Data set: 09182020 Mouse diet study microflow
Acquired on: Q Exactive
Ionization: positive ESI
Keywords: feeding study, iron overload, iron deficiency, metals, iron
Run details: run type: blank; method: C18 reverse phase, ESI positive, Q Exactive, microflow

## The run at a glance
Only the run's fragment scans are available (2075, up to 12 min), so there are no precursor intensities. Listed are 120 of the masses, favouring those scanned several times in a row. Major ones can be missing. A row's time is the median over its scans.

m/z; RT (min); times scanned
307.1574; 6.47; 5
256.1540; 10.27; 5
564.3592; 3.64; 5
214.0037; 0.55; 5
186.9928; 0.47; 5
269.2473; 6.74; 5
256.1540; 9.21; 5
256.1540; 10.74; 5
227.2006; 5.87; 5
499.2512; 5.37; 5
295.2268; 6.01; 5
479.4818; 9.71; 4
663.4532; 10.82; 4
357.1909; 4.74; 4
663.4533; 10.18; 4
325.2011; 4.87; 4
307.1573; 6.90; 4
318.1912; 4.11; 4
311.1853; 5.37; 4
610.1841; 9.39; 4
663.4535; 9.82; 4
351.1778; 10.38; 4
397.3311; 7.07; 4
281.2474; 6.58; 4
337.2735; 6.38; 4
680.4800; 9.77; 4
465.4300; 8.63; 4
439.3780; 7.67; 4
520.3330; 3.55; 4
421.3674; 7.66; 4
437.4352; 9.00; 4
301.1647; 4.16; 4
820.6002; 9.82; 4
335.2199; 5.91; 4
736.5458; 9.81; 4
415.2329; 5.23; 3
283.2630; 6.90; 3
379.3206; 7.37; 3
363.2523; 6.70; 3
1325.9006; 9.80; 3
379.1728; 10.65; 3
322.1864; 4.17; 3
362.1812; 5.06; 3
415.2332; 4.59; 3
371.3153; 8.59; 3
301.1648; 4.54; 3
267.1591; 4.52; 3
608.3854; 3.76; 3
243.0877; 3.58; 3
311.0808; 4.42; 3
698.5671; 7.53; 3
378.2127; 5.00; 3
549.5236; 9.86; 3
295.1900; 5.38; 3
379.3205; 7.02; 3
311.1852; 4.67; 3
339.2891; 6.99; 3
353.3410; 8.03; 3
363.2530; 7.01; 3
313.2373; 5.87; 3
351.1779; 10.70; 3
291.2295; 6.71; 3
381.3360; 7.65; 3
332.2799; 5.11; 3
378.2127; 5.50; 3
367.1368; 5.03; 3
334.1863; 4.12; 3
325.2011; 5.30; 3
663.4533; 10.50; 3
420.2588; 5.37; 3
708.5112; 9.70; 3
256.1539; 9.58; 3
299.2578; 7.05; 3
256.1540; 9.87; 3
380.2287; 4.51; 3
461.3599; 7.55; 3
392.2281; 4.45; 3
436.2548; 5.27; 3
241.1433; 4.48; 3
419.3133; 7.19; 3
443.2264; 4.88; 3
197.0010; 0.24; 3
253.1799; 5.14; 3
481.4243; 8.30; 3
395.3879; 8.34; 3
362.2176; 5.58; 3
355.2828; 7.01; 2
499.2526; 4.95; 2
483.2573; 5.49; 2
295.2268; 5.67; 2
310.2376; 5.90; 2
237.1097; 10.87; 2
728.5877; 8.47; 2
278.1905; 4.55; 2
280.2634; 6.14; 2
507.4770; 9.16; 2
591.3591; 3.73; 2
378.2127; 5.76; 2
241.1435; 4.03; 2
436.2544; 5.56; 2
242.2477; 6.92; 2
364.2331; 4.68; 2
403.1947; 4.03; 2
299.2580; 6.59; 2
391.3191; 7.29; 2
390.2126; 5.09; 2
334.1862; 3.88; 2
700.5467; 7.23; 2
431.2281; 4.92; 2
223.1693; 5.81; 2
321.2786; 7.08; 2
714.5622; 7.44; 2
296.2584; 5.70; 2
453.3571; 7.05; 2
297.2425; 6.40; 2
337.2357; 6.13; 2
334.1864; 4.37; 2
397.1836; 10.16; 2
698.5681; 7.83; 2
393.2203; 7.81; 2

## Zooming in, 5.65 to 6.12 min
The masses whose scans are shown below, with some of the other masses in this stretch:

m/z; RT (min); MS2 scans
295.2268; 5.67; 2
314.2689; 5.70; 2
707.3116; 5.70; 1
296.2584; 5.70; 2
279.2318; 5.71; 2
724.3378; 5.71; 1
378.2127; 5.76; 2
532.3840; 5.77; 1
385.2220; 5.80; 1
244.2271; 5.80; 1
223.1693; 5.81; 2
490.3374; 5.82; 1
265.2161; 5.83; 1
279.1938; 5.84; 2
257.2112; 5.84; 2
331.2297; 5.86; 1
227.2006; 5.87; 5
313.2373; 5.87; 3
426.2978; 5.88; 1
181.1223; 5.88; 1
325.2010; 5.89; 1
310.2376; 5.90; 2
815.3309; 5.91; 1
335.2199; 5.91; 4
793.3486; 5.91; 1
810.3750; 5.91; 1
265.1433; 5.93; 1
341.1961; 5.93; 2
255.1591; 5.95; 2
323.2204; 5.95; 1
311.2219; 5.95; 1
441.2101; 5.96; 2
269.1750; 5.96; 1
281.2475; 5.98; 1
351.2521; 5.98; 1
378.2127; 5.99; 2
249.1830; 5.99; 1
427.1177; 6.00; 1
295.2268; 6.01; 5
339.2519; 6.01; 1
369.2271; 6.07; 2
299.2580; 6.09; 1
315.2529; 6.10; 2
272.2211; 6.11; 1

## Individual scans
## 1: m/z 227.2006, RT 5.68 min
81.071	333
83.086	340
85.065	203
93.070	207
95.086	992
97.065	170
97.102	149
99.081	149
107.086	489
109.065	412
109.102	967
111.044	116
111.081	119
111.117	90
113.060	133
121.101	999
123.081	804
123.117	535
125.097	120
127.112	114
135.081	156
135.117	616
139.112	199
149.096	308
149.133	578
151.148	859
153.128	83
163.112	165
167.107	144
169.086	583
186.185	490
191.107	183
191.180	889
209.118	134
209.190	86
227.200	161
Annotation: Composition C14H27O2+; not identified further. (p = 1.00).
Peak formulas, by exact mass: 81.071: C6H9+; 83.086: C6H11+; 85.065: C5H9O+; 93.070: C7H9+; 95.086: C7H11+; 97.065: C6H9O+; 97.102: C7H13+; 99.081: C6H11O+; 107.086: C8H11+; 109.065: C7H9O+; 109.102: C8H13+; 111.081: C7H11O+; 111.117: C8H15+; 113.060: C6H9O2+; 127.112: C8H15O+; 139.112: C9H15O+ loss of C5H12O; 149.133: C11H17+; 151.148: C11H19+ loss of C3H8O2; 153.128: C10H17O+ loss of C4H10O; 191.180: C14H23+ loss of 2 H2O; 227.200: C14H27O2+ (precursor)

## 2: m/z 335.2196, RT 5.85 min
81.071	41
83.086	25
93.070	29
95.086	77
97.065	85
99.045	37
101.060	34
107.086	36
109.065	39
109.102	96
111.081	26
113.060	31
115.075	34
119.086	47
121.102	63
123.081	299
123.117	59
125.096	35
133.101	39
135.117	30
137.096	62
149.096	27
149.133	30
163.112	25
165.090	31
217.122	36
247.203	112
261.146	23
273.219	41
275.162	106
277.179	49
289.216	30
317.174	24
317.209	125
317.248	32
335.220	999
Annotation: C18H32NaO4+; most likely C18H32O4 as [M+Na]+. No structure assigned. (p = 0.78).
Peak formulas, by exact mass: 81.071: C6H9+; 83.086: C6H11+; 93.070: C7H9+; 95.086: C7H11+; 97.065: C6H9O+; 99.045: C5H7O2+; 101.060: C5H9O2+; 107.086: C8H11+; 109.065: C7H9O+; 109.102: C8H13+; 111.081: C7H11O+; 113.060: C6H9O2+; 115.075: C6H11O2+; 119.086: C9H11+; 133.101: C10H13+; 149.096: C10H13O+; 149.133: C11H17+; 163.112: C11H15O+; 247.203: C15H28NaO+ loss of C3H4O3; 261.146: C14H22NaO3+ loss of C4H10O; 273.219: C17H30NaO+ loss of CH2O3; 275.162: C15H24NaO3+ loss of C3H8O; 277.179: C15H26NaO3+ loss of C3H6O; 289.216: C17H30NaO2+ loss of CH2O2; 317.209: C18H30NaO3+ loss of H2O; 335.220: C18H32NaO4+ (precursor)

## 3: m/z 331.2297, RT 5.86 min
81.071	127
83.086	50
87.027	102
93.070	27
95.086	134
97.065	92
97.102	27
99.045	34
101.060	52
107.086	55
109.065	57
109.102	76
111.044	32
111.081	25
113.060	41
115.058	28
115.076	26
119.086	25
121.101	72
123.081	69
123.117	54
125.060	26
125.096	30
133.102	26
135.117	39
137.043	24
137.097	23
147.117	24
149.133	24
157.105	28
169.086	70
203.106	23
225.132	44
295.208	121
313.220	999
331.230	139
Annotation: Tentative composition C18H35O3S+. (p = 0.81).
Peak formulas, by exact mass: 81.071: C6H9+; 83.086: C6H11+; 87.027: C4H7S+; 95.086: C7H11+; 97.065: C6H9O+; 101.060: C5H9O2+; 107.086: C8H11+; 109.065: C7H9O+; 109.102: C8H13+; 113.060: C6H9O2+; 169.086: C9H13O3+; 313.220: C18H33O2S+ loss of H2O; 331.230: C18H35O3S+ (precursor)

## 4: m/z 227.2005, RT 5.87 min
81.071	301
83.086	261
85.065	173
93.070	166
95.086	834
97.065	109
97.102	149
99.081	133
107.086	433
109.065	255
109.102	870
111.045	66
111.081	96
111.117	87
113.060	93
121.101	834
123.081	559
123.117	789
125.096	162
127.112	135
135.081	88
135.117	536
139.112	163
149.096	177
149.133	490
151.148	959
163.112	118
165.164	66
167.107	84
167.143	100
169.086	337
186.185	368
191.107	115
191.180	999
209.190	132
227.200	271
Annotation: Composition C14H27O2+; not identified further. (p = 1.00).
Peak formulas, by exact mass: 81.071: C6H9+; 83.086: C6H11+; 85.065: C5H9O+; 93.070: C7H9+; 95.086: C7H11+; 97.065: C6H9O+; 97.102: C7H13+; 99.081: C6H11O+; 107.086: C8H11+; 109.065: C7H9O+; 109.102: C8H13+; 111.081: C7H11O+; 111.117: C8H15+; 113.060: C6H9O2+; 127.112: C8H15O+; 139.112: C9H15O+ loss of C5H12O; 149.133: C11H17+; 151.148: C11H19+ loss of C3H8O2; 165.164: C12H21+ loss of C2H6O2; 167.143: C11H19O+ loss of C3H8O; 191.180: C14H23+ loss of 2 H2O; 209.190: C14H25O+ loss of H2O; 227.200: C14H27O2+ (precursor)

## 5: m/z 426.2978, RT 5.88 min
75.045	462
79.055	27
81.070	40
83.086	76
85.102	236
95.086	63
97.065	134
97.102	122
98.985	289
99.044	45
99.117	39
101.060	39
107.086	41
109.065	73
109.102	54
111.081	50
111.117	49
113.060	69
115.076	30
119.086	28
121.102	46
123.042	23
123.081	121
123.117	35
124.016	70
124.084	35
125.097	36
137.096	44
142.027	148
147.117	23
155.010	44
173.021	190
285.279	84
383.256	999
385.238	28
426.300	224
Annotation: Tentatively the lipid LPE O-15:0 (C20H44NO6P, [M+H]+). (p = 0.63).
Peak formulas, by exact mass: 75.045: C3H7O2+; 83.086: C6H11+; 85.102: C6H13+; 95.086: C7H11+; 97.065: C6H9O+; 97.102: C7H13+; 98.985: H4O4P+; 99.044: C5H7O2+; 107.086: C8H11+; 109.065: C7H9O+; 109.102: C8H13+; 111.081: C7H11O+; 111.117: C8H15+; 113.060: C6H9O2+; 124.016: C2H7NO3P+; 142.027: C2H9NO4P+; 155.010: C3H8O5P+; 173.021: C3H10O6P+; 285.279: C18H37O2+; 383.256: C18H40O6P+ loss of C2H5N; 426.300: C20H45NO6P+ (precursor)

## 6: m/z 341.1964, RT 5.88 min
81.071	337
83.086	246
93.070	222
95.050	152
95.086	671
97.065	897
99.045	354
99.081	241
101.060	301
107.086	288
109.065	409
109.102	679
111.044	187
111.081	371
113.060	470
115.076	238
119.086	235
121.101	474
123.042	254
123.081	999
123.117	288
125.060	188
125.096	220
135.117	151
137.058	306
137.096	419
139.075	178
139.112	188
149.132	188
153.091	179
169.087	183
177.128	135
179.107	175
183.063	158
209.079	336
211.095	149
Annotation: Tentative composition C18H29O6+. (p = 0.80).
Peak formulas, by exact mass: 81.071: C6H9+; 83.086: C6H11+; 93.070: C7H9+; 95.050: C6H7O+; 95.086: C7H11+; 97.065: C6H9O+; 99.045: C5H7O2+; 99.081: C6H11O+; 101.060: C5H9O2+; 107.086: C8H11+; 109.065: C7H9O+; 109.102: C8H13+; 111.044: C6H7O2+; 111.081: C7H11O+; 113.060: C6H9O2+; 115.076: C6H11O2+; 119.086: C9H11+; 125.060: C7H9O2+; 139.075: C8H11O2+; 139.112: C9H15O+; 149.132: C11H17+; 153.091: C9H13O2+; 169.087: C9H13O3+; 177.128: C12H17O+; 179.107: C11H15O2+

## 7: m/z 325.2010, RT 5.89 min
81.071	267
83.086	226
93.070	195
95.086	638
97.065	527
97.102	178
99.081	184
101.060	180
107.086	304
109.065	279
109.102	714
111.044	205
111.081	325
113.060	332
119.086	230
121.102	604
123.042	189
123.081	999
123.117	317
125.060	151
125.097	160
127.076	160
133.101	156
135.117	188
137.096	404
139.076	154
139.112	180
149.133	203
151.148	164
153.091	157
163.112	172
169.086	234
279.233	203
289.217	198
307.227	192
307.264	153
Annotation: Formula candidates: C18H29O5+ 0.82. Under C18H29O5+: fragments: 169.086 C9H13O3+, 163.112 C11H15O+, 153.091 C9H13O2+, 151.148 C11H19+, 149.133 C11H17+, 139.112 C9H15O+, 139.076 C8H11O2+, 133.101 C10H13+, 127.076 C7H11O2+, 125.060 C7H9O2+, 119.086 C9H11+, 113.060 C6H9O2+, 111.081 C7H11O+, 111.044 C6H7O2+, 109.102 C8H13+, 109.065 C7H9O+, 107.086 C8H11+, 101.060 C5H9O2+, 99.081 C6H11O+, 97.102 C7H13+, 97.065 C6H9O+, 95.086 C7H11+, 93.070 C7H9+, 83.086 C6H11+, 81.071 C6H9+. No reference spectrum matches. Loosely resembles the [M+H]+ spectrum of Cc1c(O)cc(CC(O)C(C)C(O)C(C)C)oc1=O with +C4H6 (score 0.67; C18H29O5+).

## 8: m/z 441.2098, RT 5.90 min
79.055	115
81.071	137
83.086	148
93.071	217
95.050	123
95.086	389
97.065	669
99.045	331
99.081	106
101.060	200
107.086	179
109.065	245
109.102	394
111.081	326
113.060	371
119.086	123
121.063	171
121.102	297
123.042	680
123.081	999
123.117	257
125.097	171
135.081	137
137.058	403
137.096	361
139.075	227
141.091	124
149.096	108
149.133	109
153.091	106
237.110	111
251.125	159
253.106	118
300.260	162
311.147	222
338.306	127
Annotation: Tentative composition C20H34NaO9+. (p = 0.55).
Peak formulas, by exact mass: 79.055: C6H7+; 81.071: C6H9+; 83.086: C6H11+; 93.071: C7H9+; 95.050: C6H7O+; 95.086: C7H11+; 97.065: C6H9O+; 99.045: C5H7O2+; 99.081: C6H11O+; 101.060: C5H9O2+; 107.086: C8H11+; 109.065: C7H9O+; 109.102: C8H13+; 111.081: C7H11O+; 113.060: C6H9O2+; 119.086: C9H11+; 121.063: C6H10NaO+; 135.081: C9H11O+; 137.058: C6H10NaO2+; 139.075: C8H11O2+; 141.091: C8H13O2+; 149.096: C10H13O+; 149.133: C11H17+; 153.091: C9H13O2+; 237.110: C11H18NaO4+; 253.106: C11H18NaO5+; 311.147: C14H24NaO6+

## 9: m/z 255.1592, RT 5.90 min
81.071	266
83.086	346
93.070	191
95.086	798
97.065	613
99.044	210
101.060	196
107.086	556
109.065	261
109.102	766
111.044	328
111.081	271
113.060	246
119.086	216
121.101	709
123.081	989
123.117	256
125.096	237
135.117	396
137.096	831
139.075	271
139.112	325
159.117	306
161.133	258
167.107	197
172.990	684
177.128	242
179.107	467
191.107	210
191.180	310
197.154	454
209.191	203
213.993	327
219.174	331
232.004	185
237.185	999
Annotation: Composition C14H23O4+; not identified further. (p = 0.91).
Peak formulas, by exact mass: 81.071: C6H9+; 83.086: C6H11+; 93.070: C7H9+; 95.086: C7H11+; 97.065: C6H9O+; 99.044: C5H7O2+; 101.060: C5H9O2+; 107.086: C8H11+; 109.065: C7H9O+; 109.102: C8H13+; 111.044: C6H7O2+; 111.081: C7H11O+; 113.060: C6H9O2+; 119.086: C9H11+; 139.075: C8H11O2+; 139.112: C9H15O+; 159.117: C12H15+; 161.133: C12H17+ loss of C2H6O4; 167.107: C10H15O2+ loss of C4H8O2; 177.128: C12H17O+ loss of C2H6O3; 179.107: C11H15O2+ loss of C3H8O2; 191.107: C12H15O2+; 197.154: C12H21O2+ loss of C2H2O2

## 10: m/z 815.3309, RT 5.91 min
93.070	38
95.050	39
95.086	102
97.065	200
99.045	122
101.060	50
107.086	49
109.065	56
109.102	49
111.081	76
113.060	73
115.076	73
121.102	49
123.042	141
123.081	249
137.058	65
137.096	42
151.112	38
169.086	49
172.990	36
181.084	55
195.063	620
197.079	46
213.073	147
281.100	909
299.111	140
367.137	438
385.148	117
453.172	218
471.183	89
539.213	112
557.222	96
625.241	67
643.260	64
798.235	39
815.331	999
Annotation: [M+Na]+ of C36H56O19, probably CC(O)CC(=O)OC(C)CC(=O)OC(C)CC(=O)OC(C)CC(=O)OC(C)CC(=O)OC(C)CC(=O)OC(C)CC(=O)OC(C)CC(=O)OC(C)CC(=O)O. (p = 0.74). Class: Carboxylic acids and derivatives.
Peak formulas, by exact mass: 93.070: C7H9+; 95.050: C6H7O+; 95.086: C7H11+; 97.065: C6H9O+; 99.045: C5H7O2+; 101.060: C5H9O2+; 107.086: C8H11+; 109.065: C7H9O+; 109.102: C8H13+; 111.081: C7H11O+; 113.060: C6H9O2+; 115.076: C6H11O2+; 137.058: C6H10NaO2+; 151.112: C10H15O+; 169.086: C9H13O3+; 181.084: C8H14NaO3+; 195.063: C8H12NaO4+; 197.079: C8H14NaO4+; 281.100: C12H18NaO6+; 299.111: C12H20NaO7+; 367.137: C16H24NaO8+; 385.148: C16H26NaO9+; 557.222: C24H38NaO13+; 815.331: C36H56NaO19+ (precursor)
Ranked candidates for C36H56O19 [M+Na]+: 74% CC(O)CC(=O)OC(C)CC(=O)OC(C)CC(=O)OC(C)CC(=O)OC(C)CC(=O)OC(C)CC(=O)OC(C)CC(=O)OC(C)CC(=O)OC(C)CC(=O)O; 26% other

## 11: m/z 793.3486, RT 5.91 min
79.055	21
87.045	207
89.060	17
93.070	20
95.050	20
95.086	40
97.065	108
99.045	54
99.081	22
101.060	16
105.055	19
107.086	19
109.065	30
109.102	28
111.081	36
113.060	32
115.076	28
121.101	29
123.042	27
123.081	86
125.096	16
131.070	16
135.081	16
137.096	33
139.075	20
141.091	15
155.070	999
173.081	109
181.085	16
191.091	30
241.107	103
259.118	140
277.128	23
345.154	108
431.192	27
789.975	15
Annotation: Appears at about the same time as scan 10, and together they fit one molecule, C36H56O19, as [M+Na]+ there and [M+H]+ here. [M+H]+ of C36H56O19; best candidate, uncertain: CC(O)CC(=O)OC(C)CC(=O)OC(C)CC(=O)OC(C)CC(=O)OC(C)CC(=O)OC(C)CC(=O)OC(C)CC(=O)OC(C)CC(=O)OC(C)CC(=O)O. (p = 0.52). Class: Carboxylic acids and derivatives.
Peak formulas, by exact mass: 87.045: C4H7O2+; 95.086: C7H11+; 97.065: C6H9O+; 99.045: C5H7O2+; 155.070: C8H11O3+; 173.081: C8H13O4+; 259.118: C12H19O6+; 345.154: C16H25O8+
Ranked candidates for C36H56O19 [M+H]+: 52% CC(O)CC(=O)OC(C)CC(=O)OC(C)CC(=O)OC(C)CC(=O)OC(C)CC(=O)OC(C)CC(=O)OC(C)CC(=O)OC(C)CC(=O)OC(C)CC(=O)O; 48% other

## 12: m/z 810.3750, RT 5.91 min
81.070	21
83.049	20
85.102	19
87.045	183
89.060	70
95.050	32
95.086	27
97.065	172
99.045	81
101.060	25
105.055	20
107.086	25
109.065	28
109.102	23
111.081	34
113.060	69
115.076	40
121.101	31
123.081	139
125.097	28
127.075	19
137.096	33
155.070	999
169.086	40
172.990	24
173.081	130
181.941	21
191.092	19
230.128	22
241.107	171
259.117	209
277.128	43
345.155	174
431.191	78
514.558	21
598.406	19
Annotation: Comes out with scan 10, and the two masses fit one molecule, C36H56O19, as [M+Na]+ there and [M+NH4]+ here. [M+NH4]+ of C36H56O19, probably CC(O)CC(=O)OC(C)CC(=O)OC(C)CC(=O)OC(C)CC(=O)OC(C)CC(=O)OC(C)CC(=O)OC(C)CC(=O)OC(C)CC(=O)OC(C)CC(=O)O. (p = 0.72). Class: Carboxylic acids and derivatives.
Peak formulas, by exact mass: 87.045: C4H7O2+; 89.060: C4H9O2+; 97.065: C6H9O+; 99.045: C5H7O2+; 113.060: C6H9O2+; 155.070: C8H11O3+; 173.081: C8H13O4+; 241.107: C12H17O5+; 259.117: C12H19O6+; 277.128: C12H21O7+; 345.155: C16H25O8+
Ranked candidates for C36H56O19 [M+NH4]+: 72% CC(O)CC(=O)OC(C)CC(=O)OC(C)CC(=O)OC(C)CC(=O)OC(C)CC(=O)OC(C)CC(=O)OC(C)CC(=O)OC(C)CC(=O)OC(C)CC(=O)O; 28% other

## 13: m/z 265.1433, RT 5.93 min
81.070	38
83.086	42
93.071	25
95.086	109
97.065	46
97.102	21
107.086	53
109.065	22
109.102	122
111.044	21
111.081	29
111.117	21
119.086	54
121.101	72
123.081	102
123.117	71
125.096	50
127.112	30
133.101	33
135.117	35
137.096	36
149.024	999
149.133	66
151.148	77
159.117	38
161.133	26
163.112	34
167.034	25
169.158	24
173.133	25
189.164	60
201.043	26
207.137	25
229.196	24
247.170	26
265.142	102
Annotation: C15H21O4+; most likely C15H20O4 as [M+H]+. No structure assigned. (p = 0.97).
Peak formulas, by exact mass: 83.086: C6H11+; 95.086: C7H11+; 97.065: C6H9O+; 107.086: C8H11+; 109.102: C8H13+; 119.086: C9H11+; 149.024: C8H5O3+; 149.133: C11H17+; 151.148: C11H19+; 265.142: C15H21O4+ (precursor)
Ranked candidates for C15H20O4 [M+H]+: 19% 2-heptoxycarbonylbenzoic acid, CCCCCCCOC(=O)c1ccccc1C(=O)O; 9% mono-2-heptyl phthalate, CCCCCC(C)OC(=O)c1ccccc1C(=O)O; 72% other

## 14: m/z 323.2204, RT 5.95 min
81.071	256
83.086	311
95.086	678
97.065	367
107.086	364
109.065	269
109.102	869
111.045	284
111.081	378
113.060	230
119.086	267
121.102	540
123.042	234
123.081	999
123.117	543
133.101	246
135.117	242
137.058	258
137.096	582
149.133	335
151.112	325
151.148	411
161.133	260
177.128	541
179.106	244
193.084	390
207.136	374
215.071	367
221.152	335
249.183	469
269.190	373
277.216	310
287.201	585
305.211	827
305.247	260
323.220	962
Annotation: Precursor loses H2O to 305.211, 2 H2O to 287.201, CH2O2 to 277.216, 3 H2O to 269.190. Formula candidates: C19H31O4+ 0.84. Under C19H31O4+: fragment formulas: 305.211 C19H29O3+, 287.201 C19H27O2+, 269.190 C19H25O+, 179.106 C11H15O2+, 177.128 C12H17O+, 161.133 C12H17+, 151.148 C11H19+, 151.112 C10H15O+, 149.133 C11H17+, 133.101 C10H13+, 119.086 C9H11+, 113.060 C6H9O2+, 111.081 C7H11O+, 111.045 C6H7O2+, 109.102 C8H13+, 109.065 C7H9O+, 107.086 C8H11+, 97.065 C6H9O+, 95.086 C7H11+, 83.086 C6H11+, 81.071 C6H9+. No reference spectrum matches. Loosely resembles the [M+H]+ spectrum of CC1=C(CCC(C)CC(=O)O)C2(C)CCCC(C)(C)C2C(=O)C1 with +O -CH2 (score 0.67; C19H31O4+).

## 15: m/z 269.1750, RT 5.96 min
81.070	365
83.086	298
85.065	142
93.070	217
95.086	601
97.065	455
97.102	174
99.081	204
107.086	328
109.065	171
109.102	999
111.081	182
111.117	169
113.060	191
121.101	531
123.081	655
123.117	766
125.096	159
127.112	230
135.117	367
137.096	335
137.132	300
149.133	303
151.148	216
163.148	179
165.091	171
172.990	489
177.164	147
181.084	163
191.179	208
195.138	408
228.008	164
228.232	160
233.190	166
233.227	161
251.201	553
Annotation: C15H25O4+; most likely C15H24O4 as [M+H]+. No structure assigned. (p = 0.72).
Peak formulas, by exact mass: 81.070: C6H9+; 83.086: C6H11+; 85.065: C5H9O+; 93.070: C7H9+; 95.086: C7H11+; 97.065: C6H9O+; 97.102: C7H13+; 99.081: C6H11O+; 107.086: C8H11+; 109.065: C7H9O+; 109.102: C8H13+; 111.081: C7H11O+; 111.117: C8H15+; 113.060: C6H9O2+; 127.112: C8H15O+; 137.132: C10H17+; 149.133: C11H17+; 151.148: C11H19+; 163.148: C12H19+; 165.091: C10H13O2+; 177.164: C13H21+ loss of C2H4O4; 191.179: C14H23+ loss of CH2O4; 195.138: C12H19O2+ loss of C3H6O2

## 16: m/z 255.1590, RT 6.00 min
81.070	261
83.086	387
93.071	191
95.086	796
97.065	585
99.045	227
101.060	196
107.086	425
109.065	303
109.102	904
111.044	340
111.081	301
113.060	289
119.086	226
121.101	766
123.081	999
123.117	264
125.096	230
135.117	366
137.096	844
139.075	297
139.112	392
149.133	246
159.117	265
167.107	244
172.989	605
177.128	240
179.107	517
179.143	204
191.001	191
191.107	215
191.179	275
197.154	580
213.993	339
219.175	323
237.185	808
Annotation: C14H23O4+; most likely C14H22O4 as [M+H]+. No structure assigned. (p = 0.89).
Peak formulas, by exact mass: 81.070: C6H9+; 83.086: C6H11+; 93.071: C7H9+; 95.086: C7H11+; 97.065: C6H9O+; 99.045: C5H7O2+; 101.060: C5H9O2+; 107.086: C8H11+; 109.065: C7H9O+; 109.102: C8H13+; 111.044: C6H7O2+; 111.081: C7H11O+; 113.060: C6H9O2+; 119.086: C9H11+; 139.075: C8H11O2+; 139.112: C9H15O+; 149.133: C11H17+; 159.117: C12H15+; 167.107: C10H15O2+ loss of C4H8O2; 177.128: C12H17O+ loss of C2H6O3; 179.107: C11H15O2+ loss of C3H8O2; 179.143: C12H19O+ loss of C2H4O3; 191.107: C12H15O2+; 197.154: C12H21O2+ loss of C2H2O2

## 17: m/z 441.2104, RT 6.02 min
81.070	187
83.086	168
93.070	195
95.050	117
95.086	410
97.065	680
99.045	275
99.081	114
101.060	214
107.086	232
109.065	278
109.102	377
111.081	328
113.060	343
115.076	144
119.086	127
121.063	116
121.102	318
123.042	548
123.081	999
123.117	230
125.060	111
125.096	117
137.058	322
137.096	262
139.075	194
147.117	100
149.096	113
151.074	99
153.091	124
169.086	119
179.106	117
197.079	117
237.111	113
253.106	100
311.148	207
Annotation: Tentative composition C20H34NaO9+. (p = 0.55).
Peak formulas, by exact mass: 81.070: C6H9+; 83.086: C6H11+; 93.070: C7H9+; 95.050: C6H7O+; 95.086: C7H11+; 97.065: C6H9O+; 99.045: C5H7O2+; 99.081: C6H11O+; 101.060: C5H9O2+; 107.086: C8H11+; 109.065: C7H9O+; 109.102: C8H13+; 111.081: C7H11O+; 113.060: C6H9O2+; 115.076: C6H11O2+; 119.086: C9H11+; 121.063: C6H10NaO+; 125.060: C7H9O2+; 137.058: C6H10NaO2+; 139.075: C8H11O2+; 147.117: C11H15+; 149.096: C10H13O+; 151.074: C7H12NaO2+; 153.091: C9H13O2+; 169.086: C9H13O3+; 197.079: C8H14NaO4+; 237.111: C11H18NaO4+; 253.106: C11H18NaO5+; 311.148: C14H24NaO6+

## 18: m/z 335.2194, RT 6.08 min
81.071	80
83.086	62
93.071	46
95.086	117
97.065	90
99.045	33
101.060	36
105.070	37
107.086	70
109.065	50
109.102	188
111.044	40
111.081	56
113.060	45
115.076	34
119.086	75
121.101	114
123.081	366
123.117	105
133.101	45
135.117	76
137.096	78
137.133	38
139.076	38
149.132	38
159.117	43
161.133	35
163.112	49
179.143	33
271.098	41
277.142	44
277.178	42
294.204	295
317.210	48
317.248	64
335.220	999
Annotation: Composition C18H32NaO4+; not identified further. Another ion of the same compound would help confirm this. (p = 0.98).
Peak formulas, by exact mass: 81.071: C6H9+; 83.086: C6H11+; 93.071: C7H9+; 95.086: C7H11+; 97.065: C6H9O+; 99.045: C5H7O2+; 101.060: C5H9O2+; 105.070: C8H9+; 107.086: C8H11+; 109.065: C7H9O+; 109.102: C8H13+; 111.044: C6H7O2+; 111.081: C7H11O+; 113.060: C6H9O2+; 115.076: C6H11O2+; 119.086: C9H11+; 133.101: C10H13+; 137.133: C10H17+; 139.076: C8H11O2+; 149.132: C11H17+; 159.117: C12H15+; 161.133: C12H17+; 163.112: C11H15O+; 179.143: C12H19O+; 277.142: C14H22NaO4+ loss of C4H10; 277.178: C15H26NaO3+ loss of C3H6O; 317.210: C18H30NaO3+ loss of H2O; 335.220: C18H32NaO4+ (precursor)

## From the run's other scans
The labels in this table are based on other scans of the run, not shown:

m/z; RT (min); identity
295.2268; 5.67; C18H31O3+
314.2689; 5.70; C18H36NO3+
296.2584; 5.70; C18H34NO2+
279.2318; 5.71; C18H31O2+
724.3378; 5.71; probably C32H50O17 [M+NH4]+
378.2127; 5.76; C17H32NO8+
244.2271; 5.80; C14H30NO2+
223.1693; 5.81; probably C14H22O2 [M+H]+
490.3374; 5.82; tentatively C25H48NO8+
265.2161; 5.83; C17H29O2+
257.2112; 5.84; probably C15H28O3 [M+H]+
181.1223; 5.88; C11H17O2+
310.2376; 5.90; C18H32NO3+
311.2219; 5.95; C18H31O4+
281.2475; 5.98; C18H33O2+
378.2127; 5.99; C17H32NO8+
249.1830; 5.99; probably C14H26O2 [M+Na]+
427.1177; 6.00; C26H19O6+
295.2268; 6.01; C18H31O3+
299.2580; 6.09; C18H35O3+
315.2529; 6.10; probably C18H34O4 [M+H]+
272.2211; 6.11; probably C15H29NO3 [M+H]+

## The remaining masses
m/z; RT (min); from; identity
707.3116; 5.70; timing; probably [M+H]+ of the molecule that gives 724.3378 (C32H50O17)
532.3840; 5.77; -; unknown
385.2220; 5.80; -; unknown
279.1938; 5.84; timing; probably [M+Na]+ of the molecule that gives 257.2112 (C15H28O3)
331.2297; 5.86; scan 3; tentatively C18H35O3S+
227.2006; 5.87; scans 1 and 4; C14H27O2+
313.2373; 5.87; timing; probably [M+H]+ of the molecule that gives 335.2199 (C18H32O4)
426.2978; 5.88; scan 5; tentatively LPE O-15:0, C20H44NO6P [M+H]+
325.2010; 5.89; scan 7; unknown
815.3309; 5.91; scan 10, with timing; probably [M+Na]+ of the molecule that gives 810.3750 (C36H56O19), usually a lab contaminant
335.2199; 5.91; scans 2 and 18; probably C18H32O4 [M+Na]+
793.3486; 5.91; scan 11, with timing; probably [M+H]+ of the molecule that gives 810.3750 (C36H56O19), usually a lab contaminant
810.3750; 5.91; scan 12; likely CC(O)CC(=O)OC(C)CC(=O)OC(C)CC(=O)OC(C)CC(=O)OC(C)CC(=O)OC(C)CC(=O)OC(C)CC(=O)OC(C)CC(=O)OC(C)CC(=O)O, C36H56O19 [M+NH4]+, usually a lab contaminant
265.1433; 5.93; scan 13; probably C15H20O4 [M+H]+
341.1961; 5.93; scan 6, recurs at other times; tentatively C18H29O6+ (perhaps background, or a peak's tail)
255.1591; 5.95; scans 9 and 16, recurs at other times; probably C14H22O4 [M+H]+ (perhaps background, or a peak's tail)
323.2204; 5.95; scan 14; unknown
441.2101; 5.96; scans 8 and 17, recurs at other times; tentatively C20H34NaO9+ (perhaps background, or a peak's tail)
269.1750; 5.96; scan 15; probably C15H24O4 [M+H]+
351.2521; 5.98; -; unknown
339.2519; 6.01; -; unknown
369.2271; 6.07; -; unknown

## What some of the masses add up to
- At 5.71 min, 2 masses probably come from one molecule, C32H50O17: 724.3378 [M+NH4]+ and 707.3116 [M+H]+.
- At 5.84 min, 2 masses probably come from one molecule, C15H28O3: 257.2112 [M+H]+ and 279.1938 [M+Na]+.
- At 5.91 min, 2 masses probably come from one molecule, C18H32O4: 335.2199 [M+Na]+ and 313.2373 [M+H]+.
- At 5.91 min, 3 masses probably come from one molecule, likely CC(O)CC(=O)OC(C)CC(=O)OC(C)CC(=O)OC(C)CC(=O)OC(C)CC(=O)OC(C)CC(=O)OC(C)CC(=O)OC(C)CC(=O)OC(C)CC(=O)O (C36H56O19), usually a lab contaminant: 810.3750 [M+NH4]+, 793.3486 [M+H]+ and 815.3309 [M+Na]+.